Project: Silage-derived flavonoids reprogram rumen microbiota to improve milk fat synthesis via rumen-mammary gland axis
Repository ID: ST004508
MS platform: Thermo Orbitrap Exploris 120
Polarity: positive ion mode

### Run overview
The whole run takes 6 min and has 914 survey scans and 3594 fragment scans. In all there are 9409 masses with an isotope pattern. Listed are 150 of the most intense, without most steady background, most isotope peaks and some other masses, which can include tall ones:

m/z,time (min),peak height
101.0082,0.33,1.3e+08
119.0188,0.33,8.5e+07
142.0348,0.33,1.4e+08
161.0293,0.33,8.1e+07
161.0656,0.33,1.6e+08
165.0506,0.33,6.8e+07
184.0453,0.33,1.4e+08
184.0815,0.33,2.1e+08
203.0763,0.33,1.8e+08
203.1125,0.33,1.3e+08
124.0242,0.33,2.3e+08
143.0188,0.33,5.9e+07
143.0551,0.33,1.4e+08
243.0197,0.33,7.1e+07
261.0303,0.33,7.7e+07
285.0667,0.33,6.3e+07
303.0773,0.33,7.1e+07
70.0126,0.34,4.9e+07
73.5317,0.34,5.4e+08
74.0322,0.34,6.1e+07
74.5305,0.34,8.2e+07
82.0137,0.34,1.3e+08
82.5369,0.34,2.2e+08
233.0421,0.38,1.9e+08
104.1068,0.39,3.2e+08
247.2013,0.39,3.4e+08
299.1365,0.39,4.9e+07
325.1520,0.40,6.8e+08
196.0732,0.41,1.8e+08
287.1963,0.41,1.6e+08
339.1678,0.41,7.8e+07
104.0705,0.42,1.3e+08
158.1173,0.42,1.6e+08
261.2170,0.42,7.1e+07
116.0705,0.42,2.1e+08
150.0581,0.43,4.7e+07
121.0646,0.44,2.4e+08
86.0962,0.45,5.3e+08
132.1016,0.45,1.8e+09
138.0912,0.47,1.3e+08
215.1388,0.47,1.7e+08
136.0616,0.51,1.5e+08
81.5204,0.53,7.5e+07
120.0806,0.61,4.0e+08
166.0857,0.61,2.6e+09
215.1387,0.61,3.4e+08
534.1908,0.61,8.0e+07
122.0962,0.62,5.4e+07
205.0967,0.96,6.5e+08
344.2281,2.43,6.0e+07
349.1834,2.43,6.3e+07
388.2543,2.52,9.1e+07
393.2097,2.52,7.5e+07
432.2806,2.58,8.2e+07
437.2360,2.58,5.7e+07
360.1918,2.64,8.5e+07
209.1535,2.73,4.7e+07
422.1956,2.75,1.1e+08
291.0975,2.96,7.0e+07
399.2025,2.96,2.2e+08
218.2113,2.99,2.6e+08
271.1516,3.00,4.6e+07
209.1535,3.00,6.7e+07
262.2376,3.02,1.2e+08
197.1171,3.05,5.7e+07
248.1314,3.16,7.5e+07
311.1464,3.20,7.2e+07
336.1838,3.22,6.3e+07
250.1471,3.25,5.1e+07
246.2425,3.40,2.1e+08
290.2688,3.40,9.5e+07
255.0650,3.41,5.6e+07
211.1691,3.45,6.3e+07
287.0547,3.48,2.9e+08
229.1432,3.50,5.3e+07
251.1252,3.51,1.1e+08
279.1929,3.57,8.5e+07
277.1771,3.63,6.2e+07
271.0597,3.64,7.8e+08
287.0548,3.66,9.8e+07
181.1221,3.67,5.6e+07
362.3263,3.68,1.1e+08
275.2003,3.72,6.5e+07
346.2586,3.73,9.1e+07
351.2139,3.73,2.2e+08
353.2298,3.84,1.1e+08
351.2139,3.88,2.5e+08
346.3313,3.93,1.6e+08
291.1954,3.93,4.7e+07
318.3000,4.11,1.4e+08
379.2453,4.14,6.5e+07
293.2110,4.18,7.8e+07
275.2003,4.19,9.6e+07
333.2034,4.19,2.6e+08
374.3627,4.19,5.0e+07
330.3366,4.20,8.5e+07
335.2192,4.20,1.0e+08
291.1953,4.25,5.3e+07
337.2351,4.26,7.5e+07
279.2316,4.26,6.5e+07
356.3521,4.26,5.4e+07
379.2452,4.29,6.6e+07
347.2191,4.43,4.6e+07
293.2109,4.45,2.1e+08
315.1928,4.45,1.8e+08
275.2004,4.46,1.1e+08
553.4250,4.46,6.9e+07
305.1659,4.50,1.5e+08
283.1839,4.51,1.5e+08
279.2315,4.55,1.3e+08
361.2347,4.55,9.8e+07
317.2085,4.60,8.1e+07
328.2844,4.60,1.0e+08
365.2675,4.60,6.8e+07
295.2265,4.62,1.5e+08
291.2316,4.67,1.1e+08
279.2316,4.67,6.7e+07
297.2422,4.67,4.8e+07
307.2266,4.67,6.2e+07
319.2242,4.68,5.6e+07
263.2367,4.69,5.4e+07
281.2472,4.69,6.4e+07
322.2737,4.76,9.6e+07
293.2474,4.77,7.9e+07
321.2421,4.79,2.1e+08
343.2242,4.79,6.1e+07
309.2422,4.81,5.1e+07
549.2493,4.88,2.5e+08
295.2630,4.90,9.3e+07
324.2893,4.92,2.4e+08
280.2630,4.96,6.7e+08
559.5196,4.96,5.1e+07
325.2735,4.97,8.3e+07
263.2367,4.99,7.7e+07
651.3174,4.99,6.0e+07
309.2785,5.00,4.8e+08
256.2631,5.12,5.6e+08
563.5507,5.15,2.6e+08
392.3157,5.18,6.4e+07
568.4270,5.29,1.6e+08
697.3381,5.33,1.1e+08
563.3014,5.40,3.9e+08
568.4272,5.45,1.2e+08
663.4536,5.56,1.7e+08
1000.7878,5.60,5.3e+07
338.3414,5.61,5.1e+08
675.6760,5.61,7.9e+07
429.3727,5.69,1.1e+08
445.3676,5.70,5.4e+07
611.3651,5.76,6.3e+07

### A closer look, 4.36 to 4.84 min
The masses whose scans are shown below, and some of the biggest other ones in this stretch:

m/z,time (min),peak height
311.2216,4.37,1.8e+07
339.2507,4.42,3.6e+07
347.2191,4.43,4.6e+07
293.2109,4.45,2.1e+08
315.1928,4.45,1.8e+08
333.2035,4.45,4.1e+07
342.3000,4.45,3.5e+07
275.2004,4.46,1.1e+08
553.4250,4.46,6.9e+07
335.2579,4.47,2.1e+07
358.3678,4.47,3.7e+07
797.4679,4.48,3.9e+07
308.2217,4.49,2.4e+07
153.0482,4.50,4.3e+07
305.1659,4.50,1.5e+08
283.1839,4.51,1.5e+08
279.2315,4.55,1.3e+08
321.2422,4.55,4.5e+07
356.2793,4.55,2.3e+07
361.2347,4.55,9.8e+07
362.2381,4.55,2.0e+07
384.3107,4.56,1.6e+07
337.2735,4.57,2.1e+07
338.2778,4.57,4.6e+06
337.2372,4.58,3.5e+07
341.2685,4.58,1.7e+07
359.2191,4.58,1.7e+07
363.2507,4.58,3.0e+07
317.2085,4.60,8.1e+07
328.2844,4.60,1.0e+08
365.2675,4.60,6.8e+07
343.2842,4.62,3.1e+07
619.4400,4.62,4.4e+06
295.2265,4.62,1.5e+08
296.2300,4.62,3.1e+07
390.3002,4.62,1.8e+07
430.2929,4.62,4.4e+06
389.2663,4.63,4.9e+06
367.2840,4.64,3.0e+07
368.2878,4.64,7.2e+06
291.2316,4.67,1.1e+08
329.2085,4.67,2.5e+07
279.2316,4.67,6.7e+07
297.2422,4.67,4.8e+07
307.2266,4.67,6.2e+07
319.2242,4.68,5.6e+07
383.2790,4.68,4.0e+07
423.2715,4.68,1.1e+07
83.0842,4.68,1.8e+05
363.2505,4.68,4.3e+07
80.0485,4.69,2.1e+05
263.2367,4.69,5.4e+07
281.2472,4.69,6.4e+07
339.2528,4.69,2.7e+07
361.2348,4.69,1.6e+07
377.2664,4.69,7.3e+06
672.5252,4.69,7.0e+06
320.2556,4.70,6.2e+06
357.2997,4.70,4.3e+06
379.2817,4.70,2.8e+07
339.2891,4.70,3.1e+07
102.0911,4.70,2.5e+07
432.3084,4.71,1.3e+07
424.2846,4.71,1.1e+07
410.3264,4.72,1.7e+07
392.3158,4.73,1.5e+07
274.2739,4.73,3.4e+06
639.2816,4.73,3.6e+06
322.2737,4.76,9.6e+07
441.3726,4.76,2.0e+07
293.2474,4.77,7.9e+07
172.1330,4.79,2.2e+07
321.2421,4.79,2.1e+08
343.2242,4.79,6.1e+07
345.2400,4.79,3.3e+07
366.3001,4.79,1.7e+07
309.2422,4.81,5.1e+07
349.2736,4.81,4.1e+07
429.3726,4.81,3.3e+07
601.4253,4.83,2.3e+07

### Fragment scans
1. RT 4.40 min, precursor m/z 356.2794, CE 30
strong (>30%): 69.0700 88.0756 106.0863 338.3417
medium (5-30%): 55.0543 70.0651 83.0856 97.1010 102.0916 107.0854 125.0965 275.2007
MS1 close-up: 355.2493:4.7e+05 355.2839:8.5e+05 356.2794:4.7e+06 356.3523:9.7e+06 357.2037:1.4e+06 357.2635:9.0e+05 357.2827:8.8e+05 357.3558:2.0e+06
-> Ion formula probably C20H38NO4+. The spectrum may be mixed.
Peaks:
55.0543 C4H7+
69.0700 C5H9+
83.0856 C6H11+
97.1010 C7H13+
107.0854 C8H11+
125.0965 C8H13O+
275.2007 C18H27O2+

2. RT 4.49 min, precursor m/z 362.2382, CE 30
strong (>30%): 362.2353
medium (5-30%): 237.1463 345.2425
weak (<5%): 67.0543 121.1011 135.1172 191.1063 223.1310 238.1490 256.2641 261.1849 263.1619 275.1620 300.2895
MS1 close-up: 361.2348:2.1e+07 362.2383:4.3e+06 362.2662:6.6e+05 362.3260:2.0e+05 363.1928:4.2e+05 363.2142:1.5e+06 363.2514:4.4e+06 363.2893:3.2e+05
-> The ion is C20H34NaO4+. The selected precursor is its M+1 isotope peak.

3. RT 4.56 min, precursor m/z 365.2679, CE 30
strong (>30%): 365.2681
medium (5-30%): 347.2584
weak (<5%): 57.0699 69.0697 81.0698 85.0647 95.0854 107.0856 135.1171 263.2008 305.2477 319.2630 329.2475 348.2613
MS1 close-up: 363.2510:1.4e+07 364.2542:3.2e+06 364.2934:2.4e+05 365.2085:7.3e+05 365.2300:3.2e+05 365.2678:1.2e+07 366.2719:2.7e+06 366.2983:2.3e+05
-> Ion formula probably C20H38NaO4+. Another ion of the same compound would help confirm this.

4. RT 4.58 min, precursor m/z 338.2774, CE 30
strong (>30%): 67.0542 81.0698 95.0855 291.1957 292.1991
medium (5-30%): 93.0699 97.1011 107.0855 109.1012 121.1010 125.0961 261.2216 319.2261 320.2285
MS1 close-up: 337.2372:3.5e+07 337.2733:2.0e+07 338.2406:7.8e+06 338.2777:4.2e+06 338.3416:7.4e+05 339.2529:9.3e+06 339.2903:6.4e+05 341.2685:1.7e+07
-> Ion formula probably C21H37O3+. The selected precursor is its M+1 isotope peak. The spectrum may be mixed.

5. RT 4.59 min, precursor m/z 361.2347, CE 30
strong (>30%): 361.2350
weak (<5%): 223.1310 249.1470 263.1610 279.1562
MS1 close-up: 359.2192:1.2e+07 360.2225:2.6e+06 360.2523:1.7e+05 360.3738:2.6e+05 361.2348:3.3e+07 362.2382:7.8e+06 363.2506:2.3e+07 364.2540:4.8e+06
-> Elutes with scan 1, and the two masses fit one molecule, C20H34O4, as [M+NH4]+ there and [M+Na]+ here. The ion is then C20H34NaO4+.
Peaks:
223.1310 C11H20NaO3+
249.1470 C13H22NaO3+
263.1610 C14H24NaO3+ loss of C6H10O
279.1562 C14H24NaO4+ loss of C6H10
361.2350 precursor

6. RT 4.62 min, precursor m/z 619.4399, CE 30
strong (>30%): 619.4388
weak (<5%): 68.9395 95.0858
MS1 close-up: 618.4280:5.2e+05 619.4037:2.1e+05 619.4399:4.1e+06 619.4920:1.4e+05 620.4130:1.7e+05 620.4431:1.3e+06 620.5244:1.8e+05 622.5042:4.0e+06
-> The ion is C31H64NaO10+. Another ion of the same compound would help confirm this.

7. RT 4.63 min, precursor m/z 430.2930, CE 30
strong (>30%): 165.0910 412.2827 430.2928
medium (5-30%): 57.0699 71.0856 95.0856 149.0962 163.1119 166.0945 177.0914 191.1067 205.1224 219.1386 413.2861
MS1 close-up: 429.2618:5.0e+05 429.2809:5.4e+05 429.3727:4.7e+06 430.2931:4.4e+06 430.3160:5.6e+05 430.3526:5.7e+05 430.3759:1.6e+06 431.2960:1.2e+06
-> Ranked ion formulas (unconfirmed): C24H41NNaO4+ 0.45. Precursor loses H2O to 412.2827. Low-mass fragments fit 163.1119 C11H15O+, 149.0962 C10H13O+, 95.0856 C7H11+, 71.0856 C5H11+, 57.0699 C4H9+.

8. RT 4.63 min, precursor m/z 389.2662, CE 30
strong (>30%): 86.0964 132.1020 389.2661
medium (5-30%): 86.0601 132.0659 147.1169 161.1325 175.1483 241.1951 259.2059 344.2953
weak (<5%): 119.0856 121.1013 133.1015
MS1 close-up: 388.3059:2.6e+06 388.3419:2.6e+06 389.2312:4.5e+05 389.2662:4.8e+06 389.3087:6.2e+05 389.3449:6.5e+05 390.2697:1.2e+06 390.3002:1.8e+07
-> Low-mass fragments fit 161.1325 C12H17+, 147.1169 C11H15+, 133.1015 C10H13+, 132.1020 C6H14NO2+, 132.0659 C5H10NO3+, 121.1013 C9H13+, 119.0856 C9H11+, 86.0964 C5H12N+, 86.0601 C4H8NO+. Possible markers: 86.0964 (leucine or isoleucine immonium).

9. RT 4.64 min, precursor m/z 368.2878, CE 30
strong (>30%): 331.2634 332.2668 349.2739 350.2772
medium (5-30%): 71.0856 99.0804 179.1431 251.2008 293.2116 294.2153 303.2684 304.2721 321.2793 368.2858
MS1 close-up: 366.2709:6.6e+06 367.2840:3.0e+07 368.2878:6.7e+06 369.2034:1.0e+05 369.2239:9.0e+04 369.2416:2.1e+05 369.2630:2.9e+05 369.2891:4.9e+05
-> C22H39O4+; most likely C22H38O4 as [M+H]+. No structure assigned. The selected precursor is its M+1 isotope peak.

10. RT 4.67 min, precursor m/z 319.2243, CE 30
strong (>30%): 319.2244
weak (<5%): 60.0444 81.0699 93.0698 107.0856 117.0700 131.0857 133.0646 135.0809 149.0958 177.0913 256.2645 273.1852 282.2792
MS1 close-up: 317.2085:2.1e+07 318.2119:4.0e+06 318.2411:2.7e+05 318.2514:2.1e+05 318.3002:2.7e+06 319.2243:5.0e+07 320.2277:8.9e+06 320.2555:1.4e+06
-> The ion is C18H32NaO3+. Another ion of the same compound would help confirm this.
Peaks:
81.0699 C6H9+
93.0698 C7H9+
107.0856 C8H11+
117.0700 C9H9+
131.0857 C10H11+
133.0646 C9H9O+
135.0809 C9H11O+
149.0958 C10H13O+
319.2244 precursor

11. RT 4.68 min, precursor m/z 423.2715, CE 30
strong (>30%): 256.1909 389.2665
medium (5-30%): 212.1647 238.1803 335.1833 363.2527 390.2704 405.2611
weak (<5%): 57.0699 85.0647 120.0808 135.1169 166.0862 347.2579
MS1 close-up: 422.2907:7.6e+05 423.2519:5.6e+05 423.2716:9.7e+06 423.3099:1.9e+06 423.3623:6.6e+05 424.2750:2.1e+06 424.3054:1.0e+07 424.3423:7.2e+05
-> Ion formula probably C22H40NaO6+. Another ion of the same compound would help confirm this.

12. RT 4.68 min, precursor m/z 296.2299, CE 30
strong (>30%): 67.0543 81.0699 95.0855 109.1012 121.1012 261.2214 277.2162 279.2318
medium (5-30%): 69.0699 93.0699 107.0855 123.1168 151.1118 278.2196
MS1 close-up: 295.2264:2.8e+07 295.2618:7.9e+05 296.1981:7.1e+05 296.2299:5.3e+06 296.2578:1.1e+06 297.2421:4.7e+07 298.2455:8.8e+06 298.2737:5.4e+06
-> The ion is C18H31O3+. The selected precursor is its M+1 isotope peak.

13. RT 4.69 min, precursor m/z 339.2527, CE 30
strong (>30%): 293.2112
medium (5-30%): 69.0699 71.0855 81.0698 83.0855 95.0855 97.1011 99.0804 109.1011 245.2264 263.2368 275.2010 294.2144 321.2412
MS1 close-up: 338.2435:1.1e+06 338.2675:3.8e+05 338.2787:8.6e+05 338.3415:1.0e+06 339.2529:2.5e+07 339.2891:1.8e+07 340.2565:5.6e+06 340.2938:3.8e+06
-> A weak lead: FA 18:3;O2 ethyl ester, C20H34O4, [M+H]+.
Peaks:
69.0699 C5H9+
71.0855 C5H11+
81.0698 C6H9+
83.0855 C6H11+
95.0855 C7H11+
97.1011 C7H13+
99.0804 C6H11O+
109.1011 C8H13+
245.2264 C18H29+ loss of C2H6O4
263.2368 C18H31O+ loss of C2H4O3
275.2010 C18H27O2+
293.2112 C18H29O3+ loss of C2H6O

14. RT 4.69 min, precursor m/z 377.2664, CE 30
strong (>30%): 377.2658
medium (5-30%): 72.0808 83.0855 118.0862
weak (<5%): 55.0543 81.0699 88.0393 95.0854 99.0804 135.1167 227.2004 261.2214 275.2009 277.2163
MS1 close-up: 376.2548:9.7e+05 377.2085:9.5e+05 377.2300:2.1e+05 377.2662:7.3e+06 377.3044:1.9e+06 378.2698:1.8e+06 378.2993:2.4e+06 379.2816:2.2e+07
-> The ion is C21H38NaO4+. Another ion of the same compound would help confirm this.

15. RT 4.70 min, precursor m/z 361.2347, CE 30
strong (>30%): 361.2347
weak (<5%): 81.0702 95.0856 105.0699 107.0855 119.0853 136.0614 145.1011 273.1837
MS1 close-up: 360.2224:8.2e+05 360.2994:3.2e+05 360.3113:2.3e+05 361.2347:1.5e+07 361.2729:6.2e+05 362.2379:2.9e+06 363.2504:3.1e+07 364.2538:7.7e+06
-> Comes out with scan 13, and the two masses fit one molecule, C20H34O4, as [M+H]+ there and [M+Na]+ here. So this ion is probably C20H34NaO4+.
Peaks:
81.0702 C6H9+
95.0856 C7H11+
105.0699 C8H9+
107.0855 C8H11+
119.0853 C9H11+
145.1011 C11H13+
361.2347 precursor

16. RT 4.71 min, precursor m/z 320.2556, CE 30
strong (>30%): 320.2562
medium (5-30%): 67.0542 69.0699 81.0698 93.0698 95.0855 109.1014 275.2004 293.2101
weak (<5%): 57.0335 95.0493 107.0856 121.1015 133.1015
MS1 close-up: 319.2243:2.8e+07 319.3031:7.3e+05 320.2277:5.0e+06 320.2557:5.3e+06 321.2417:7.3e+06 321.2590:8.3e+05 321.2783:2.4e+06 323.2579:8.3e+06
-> The ion is C18H35NNaO2+. Another ion of the same compound would help confirm this.
Peaks:
57.0335 C3H5O+
67.0542 C5H7+
69.0699 C5H9+
81.0698 C6H9+
93.0698 C7H9+
95.0493 C6H7O+
95.0855 C7H11+
107.0856 C8H11+
109.1014 C8H13+
121.1015 C9H13+
133.1015 C10H13+
320.2562 precursor

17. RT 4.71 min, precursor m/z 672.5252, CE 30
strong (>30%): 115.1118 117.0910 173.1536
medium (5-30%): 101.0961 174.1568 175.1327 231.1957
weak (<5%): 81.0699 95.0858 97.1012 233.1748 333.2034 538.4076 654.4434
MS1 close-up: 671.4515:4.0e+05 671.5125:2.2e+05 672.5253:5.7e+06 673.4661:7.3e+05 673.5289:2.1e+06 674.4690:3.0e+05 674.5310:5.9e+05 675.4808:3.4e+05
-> C34H74NO11+; most likely C34H70O11 as [M+NH4]+. No structure assigned.
Peaks:
81.0699 C6H9+
101.0961 C6H13O+
115.1118 C7H15O+
117.0910 C6H13O2+
173.1536 C10H21O2+
175.1327 C9H19O3+
231.1957 C13H27O3+
Candidates for C34H70O11 [M+NH4]+, with the chance of each:
15% CCCCOC(C)COC(C)COC(C)COC(C)COC(C)COC(C)COC(C)COC(C)COC(C)COC(C)CO
12% CCCCOCC(C)OCC(C)OCC(C)OCC(C)OCC(C)OCC(C)OCC(C)OCC(C)OCC(C)OCC(C)O (in silico)
73% none of these

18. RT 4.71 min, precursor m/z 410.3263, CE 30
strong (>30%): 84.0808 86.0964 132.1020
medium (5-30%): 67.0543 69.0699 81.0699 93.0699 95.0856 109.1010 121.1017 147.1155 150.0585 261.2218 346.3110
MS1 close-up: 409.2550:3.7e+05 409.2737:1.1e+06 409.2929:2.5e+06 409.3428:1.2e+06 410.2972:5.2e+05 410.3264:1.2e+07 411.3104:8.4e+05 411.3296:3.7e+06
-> C24H44NO4+; most likely C24H43NO4 as [M+H]+. No structure assigned.
Peaks:
67.0543 C5H7+
69.0699 C5H9+
81.0699 C6H9+
84.0808 C5H10N+
86.0964 C5H12N+
93.0699 C7H9+
95.0856 C7H11+
109.1010 C8H13+
121.1017 C9H13+
132.1020 C6H14NO2+
261.2218 C18H29O+
346.3110 C23H40NO+ loss of CH2O2 + H2O

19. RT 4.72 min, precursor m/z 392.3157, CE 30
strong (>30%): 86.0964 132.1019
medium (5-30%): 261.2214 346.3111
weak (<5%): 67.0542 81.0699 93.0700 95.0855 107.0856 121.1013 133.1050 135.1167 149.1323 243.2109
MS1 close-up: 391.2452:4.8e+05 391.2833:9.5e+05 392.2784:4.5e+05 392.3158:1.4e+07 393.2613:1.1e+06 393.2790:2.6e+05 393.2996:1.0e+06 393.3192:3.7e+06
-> Elutes with scan 18, and the two masses fit one molecule, C24H43NO4, as [M+H]+ there and [M+H-H2O]+ here. Without that clue: [M+H]+ of FA 18:3 amide of leucine, C24H41NO3; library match, given at the level the spectrum supports. The chain is known only by its carbons and double bonds.
Peaks:
81.0699 C6H9+
86.0964 C5H12N+
93.0700 C7H9+
95.0855 C7H11+
107.0856 C8H11+
121.1013 C9H13+
132.1019 C6H14NO2+
135.1167 C10H15+
149.1323 C11H17+
243.2109 C18H27+
261.2214 C18H29O+
346.3111 C23H40NO+ loss of CH2O2

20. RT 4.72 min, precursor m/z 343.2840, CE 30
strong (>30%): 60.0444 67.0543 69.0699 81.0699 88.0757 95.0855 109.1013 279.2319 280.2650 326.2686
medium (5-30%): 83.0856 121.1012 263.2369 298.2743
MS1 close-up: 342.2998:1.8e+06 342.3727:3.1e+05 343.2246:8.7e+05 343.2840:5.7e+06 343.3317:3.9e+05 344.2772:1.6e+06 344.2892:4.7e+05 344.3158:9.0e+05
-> The ion is C20H39O4+.
Peaks:
67.0543 C5H7+
69.0699 C5H9+
81.0699 C6H9+
83.0856 C6H11+
95.0855 C7H11+
109.1013 C8H13+
121.1012 C9H13+
263.2369 C18H31O+
279.2319 C18H31O2+

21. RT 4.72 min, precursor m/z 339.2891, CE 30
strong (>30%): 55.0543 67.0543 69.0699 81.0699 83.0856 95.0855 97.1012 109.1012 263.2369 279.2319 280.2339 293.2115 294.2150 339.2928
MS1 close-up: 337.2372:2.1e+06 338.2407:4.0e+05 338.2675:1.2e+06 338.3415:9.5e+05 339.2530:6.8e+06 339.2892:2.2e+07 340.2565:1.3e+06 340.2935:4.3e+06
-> The ion is C21H39O3+.
Peaks:
55.0543 C4H7+
67.0543 C5H7+
69.0699 C5H9+
81.0699 C6H9+
83.0856 C6H11+
95.0855 C7H11+
97.1012 C7H13+
109.1012 C8H13+
263.2369 C18H31O+ loss of C3H8O2
279.2319 C18H31O2+ loss of C3H8O
339.2928 precursor

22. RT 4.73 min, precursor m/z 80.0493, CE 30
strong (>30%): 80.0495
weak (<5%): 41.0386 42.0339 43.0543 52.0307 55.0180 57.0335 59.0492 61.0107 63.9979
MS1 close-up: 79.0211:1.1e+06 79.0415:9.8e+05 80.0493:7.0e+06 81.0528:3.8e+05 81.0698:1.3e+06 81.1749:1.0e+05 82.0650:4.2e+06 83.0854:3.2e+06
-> Ion formula probably C5H6N+.

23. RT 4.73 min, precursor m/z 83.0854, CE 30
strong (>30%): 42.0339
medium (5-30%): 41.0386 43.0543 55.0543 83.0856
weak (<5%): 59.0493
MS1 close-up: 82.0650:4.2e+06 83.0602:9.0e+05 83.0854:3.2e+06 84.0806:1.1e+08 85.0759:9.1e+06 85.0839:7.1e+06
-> The ion is C6H11+. May be an in-source fragment. Much of the strong signal is not assigned to this ion.

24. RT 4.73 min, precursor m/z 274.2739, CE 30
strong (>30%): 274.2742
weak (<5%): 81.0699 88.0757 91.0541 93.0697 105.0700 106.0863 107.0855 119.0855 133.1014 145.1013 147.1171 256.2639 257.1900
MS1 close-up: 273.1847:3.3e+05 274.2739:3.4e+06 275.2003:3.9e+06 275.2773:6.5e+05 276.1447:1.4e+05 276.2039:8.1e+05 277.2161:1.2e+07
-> The ion is C16H36NO2+.

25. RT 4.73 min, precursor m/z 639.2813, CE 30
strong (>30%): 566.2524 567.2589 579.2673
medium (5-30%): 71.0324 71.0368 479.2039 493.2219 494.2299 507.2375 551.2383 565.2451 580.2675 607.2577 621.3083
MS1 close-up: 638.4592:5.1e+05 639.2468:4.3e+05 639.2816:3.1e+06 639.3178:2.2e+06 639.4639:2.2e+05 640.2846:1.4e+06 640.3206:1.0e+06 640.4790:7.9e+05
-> C36H39N4O7+; most likely C36H38N4O7 as [M+H]+. No structure assigned. Class: Tetrapyrroles and derivatives.
Peaks:
479.2039 C26H29N3O6+•
494.2299 C27H32N3O6+
565.2451 C33H33N4O5+ loss of C3H6O2
567.2589 C33H35N4O5+ loss of C3H4O2
607.2577 C35H35N4O6+ loss of CH4O

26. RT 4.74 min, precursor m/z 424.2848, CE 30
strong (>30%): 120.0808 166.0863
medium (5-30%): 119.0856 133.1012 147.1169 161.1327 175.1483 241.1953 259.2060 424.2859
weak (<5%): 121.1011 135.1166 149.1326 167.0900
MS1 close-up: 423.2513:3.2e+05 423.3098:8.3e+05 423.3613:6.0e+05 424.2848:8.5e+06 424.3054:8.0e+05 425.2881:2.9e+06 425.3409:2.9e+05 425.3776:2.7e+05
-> C27H38NO3+; most likely C27H37NO3 as [M+H]+. No structure assigned.
Peaks:
119.0856 C9H11+
120.0808 C8H10N+
133.1012 C10H13+
135.1166 C10H15+
147.1169 C11H15+
149.1326 C11H17+
161.1327 C12H17+
166.0863 C9H12NO2+
175.1483 C13H19+
241.1953 C18H25+
259.2060 C18H27O+
424.2859 precursor

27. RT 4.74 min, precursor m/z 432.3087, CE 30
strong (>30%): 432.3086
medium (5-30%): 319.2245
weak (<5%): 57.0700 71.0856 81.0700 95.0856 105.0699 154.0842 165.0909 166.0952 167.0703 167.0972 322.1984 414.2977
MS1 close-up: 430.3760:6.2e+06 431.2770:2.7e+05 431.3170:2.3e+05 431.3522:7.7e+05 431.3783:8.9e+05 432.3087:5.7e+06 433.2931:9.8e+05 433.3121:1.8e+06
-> Appears at about the same time as scan 18, and together they fit one molecule, C24H43NO4, as [M+H]+ there and [M+Na]+ here. So this ion is probably C24H43NNaO4+.
Peaks:
57.0700 C4H9+
71.0856 C5H11+
81.0700 C6H9+
95.0856 C7H11+
105.0699 C8H9+
154.0842 C6H13NNaO2+
165.0909 C10H13O2+
167.0703 C9H11O3+
319.2245 C18H32NaO3+
322.1984 C16H29NNaO4+
414.2977 C24H41NNaO3+ loss of H2O
432.3086 precursor

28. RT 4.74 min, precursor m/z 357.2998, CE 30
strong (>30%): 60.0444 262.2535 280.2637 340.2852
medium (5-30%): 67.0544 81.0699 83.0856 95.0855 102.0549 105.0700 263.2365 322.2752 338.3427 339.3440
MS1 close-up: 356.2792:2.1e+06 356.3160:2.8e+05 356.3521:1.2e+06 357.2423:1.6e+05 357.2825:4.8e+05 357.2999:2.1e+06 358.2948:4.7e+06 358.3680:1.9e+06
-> The ion is C21H41O4+. Another ion of the same compound would help confirm this. Much of the strong signal is not assigned to this ion.

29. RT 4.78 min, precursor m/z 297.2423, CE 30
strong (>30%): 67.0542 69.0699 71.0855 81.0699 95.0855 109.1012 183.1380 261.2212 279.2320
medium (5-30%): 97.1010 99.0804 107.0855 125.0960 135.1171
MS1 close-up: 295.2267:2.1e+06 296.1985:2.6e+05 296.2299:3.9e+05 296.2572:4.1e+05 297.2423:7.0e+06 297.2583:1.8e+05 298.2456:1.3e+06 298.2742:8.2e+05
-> The ion is C18H33O3+.
Peaks:
67.0542 C5H7+
69.0699 C5H9+
71.0855 C5H11+
81.0699 C6H9+
95.0855 C7H11+
97.1010 C7H13+
99.0804 C6H11O+
107.0855 C8H11+
109.1012 C8H13+
125.0960 C8H13O+
135.1171 C10H15+
183.1380 C11H19O2+
261.2212 C18H29O+ loss of 2 H2O
279.2320 C18H31O2+ loss of H2O

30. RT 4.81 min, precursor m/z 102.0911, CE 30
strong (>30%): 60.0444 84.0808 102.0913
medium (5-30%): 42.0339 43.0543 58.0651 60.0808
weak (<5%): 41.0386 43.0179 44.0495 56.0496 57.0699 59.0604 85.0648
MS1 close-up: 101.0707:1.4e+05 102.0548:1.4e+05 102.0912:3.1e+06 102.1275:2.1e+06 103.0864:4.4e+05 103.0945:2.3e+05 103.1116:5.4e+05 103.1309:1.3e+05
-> The ion is C5H12NO+.
Peaks:
41.0386 C3H5+ loss of C2H7NO
42.0339 C2H4N+ loss of C3H8O
43.0543 C3H7+ loss of C2H5NO
44.0495 C2H6N+ loss of C3H6O
56.0496 C3H6N+ loss of C2H6O
57.0699 C4H9+ loss of CH3NO
58.0651 C3H8N+ loss of C2H4O
60.0444 C2H6NO+ loss of C3H6
60.0808 C3H10N+ loss of C2H2O
84.0808 C5H10N+ loss of H2O
85.0648 C5H9O+ loss of NH3
102.0913 precursor

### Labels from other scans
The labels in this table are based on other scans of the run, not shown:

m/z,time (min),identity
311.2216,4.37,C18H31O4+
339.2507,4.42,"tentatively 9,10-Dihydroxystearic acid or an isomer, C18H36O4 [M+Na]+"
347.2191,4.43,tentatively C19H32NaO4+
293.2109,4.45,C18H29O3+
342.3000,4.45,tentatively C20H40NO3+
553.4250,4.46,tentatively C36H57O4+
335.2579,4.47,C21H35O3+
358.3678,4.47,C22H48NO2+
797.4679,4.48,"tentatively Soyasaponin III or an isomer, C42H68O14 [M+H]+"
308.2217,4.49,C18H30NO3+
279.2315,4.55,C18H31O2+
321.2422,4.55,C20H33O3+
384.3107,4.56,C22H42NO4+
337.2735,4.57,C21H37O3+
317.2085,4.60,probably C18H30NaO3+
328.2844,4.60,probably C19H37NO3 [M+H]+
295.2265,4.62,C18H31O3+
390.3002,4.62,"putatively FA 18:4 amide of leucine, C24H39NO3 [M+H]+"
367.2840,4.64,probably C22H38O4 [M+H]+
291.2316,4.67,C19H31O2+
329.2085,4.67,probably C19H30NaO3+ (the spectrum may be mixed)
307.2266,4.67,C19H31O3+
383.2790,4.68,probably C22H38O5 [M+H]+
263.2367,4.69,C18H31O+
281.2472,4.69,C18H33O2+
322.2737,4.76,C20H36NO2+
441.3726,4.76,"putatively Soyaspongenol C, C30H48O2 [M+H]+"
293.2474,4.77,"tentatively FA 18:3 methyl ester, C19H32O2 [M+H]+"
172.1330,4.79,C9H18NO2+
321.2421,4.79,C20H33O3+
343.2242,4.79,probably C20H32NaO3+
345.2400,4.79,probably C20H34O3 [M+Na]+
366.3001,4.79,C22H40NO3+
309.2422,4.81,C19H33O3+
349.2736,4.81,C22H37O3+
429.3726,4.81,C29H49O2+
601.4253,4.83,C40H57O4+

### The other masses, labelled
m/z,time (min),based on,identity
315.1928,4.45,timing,probably [M+Na]+ of the molecule that gives 293.2109 (C18H28O3)
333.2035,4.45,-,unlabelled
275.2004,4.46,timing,probably [M+H-H2O]+ of the molecule that gives 293.2109 (C18H28O3)
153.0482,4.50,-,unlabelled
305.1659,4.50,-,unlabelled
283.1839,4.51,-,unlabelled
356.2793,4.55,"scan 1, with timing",probably [M+NH4]+ of the molecule that gives 361.2347 (C20H34O4)
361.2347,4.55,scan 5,probably C20H34O4 [M+Na]+
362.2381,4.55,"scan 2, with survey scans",probably an isotope peak of 361.2347
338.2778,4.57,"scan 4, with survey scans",probably an isotope peak of 337.2735
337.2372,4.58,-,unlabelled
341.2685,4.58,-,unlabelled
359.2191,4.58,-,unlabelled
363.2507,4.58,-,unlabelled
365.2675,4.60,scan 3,tentatively C20H38NaO4+
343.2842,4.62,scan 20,C20H39O4+
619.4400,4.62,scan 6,probably C31H64NaO10+
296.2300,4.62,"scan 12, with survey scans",probably an isotope peak of 295.2265
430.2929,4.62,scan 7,unlabelled
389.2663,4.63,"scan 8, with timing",probably [M+Na]+ of the molecule that gives 367.2840 (C22H38O4)
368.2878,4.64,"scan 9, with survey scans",probably an isotope peak of 367.2840
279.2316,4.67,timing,probably [M+H-H2O]+ of the molecule that gives 297.2422 (C18H32O3)
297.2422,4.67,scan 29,"C18H33O3+, which with 319.2242 and 279.2316 fits [M+H]+ of C18H32O3"
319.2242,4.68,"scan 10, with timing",probably [M+Na]+ of the molecule that gives 297.2422 (C18H32O3)
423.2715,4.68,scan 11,tentatively C22H40NaO6+
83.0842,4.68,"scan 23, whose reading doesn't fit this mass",unlabelled
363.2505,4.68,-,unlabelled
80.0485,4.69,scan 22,tentatively C5H6N+
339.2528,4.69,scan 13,"tentatively FA 18:3;O2 ethyl ester, C20H34O4 [M+H]+"
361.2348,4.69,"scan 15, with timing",probably [M+Na]+ of the molecule that gives 339.2528 (tentatively FA 18:3;O2 ethyl ester)
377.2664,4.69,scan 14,probably C21H38NaO4+
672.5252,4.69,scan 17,probably C34H70O11 [M+NH4]+
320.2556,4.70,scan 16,probably C18H35NNaO2+
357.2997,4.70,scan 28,probably C21H41O4+ (the spectrum may be mixed)
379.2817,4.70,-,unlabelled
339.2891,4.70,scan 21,C21H39O3+
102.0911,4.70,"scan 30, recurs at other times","C5H12NO+ (perhaps background, or a peak's tail)"
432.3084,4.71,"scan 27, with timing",probably [M+Na]+ of the molecule that gives 410.3264 (C24H43NO4)
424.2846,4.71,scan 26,probably C27H37NO3 [M+H]+
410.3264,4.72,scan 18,probably C24H43NO4 [M+H]+
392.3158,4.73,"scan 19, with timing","putatively FA 18:3 amide of leucine, C24H41NO3 [M+H]+, though it may just be [M+H-H2O]+ of the molecule that gives 410.3264 (C24H43NO4)"
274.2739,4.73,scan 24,probably C16H36NO2+
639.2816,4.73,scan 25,probably C36H38N4O7 [M+H]+

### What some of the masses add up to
- At 4.45 min, 3 masses probably come from one molecule, C18H28O3: 293.2109 [M+H]+, 315.1928 [M+Na]+ and 275.2004 [M+H-H2O]+.
- At 4.55 min, 2 masses probably come from one molecule, C20H34O4: 361.2347 [M+Na]+ and 356.2793 [M+NH4]+.
- At 4.64 min, 2 masses probably come from one molecule, C22H38O4: 367.2840 [M+H]+ and 389.2663 [M+Na]+.
- At 4.67 min, 3 masses probably come from one molecule, C18H32O3: 297.2422 [M+H]+, 319.2242 [M+Na]+ and 279.2316 [M+H-H2O]+.
- At 4.69 min, 2 masses probably come from one molecule, tentatively FA 18:3;O2 ethyl ester (C20H34O4): 339.2528 [M+H]+ and 361.2348 [M+Na]+.
- At 4.72 min, 2 masses probably come from one molecule, C24H43NO4: 410.3264 [M+H]+ and 432.3084 [M+Na]+.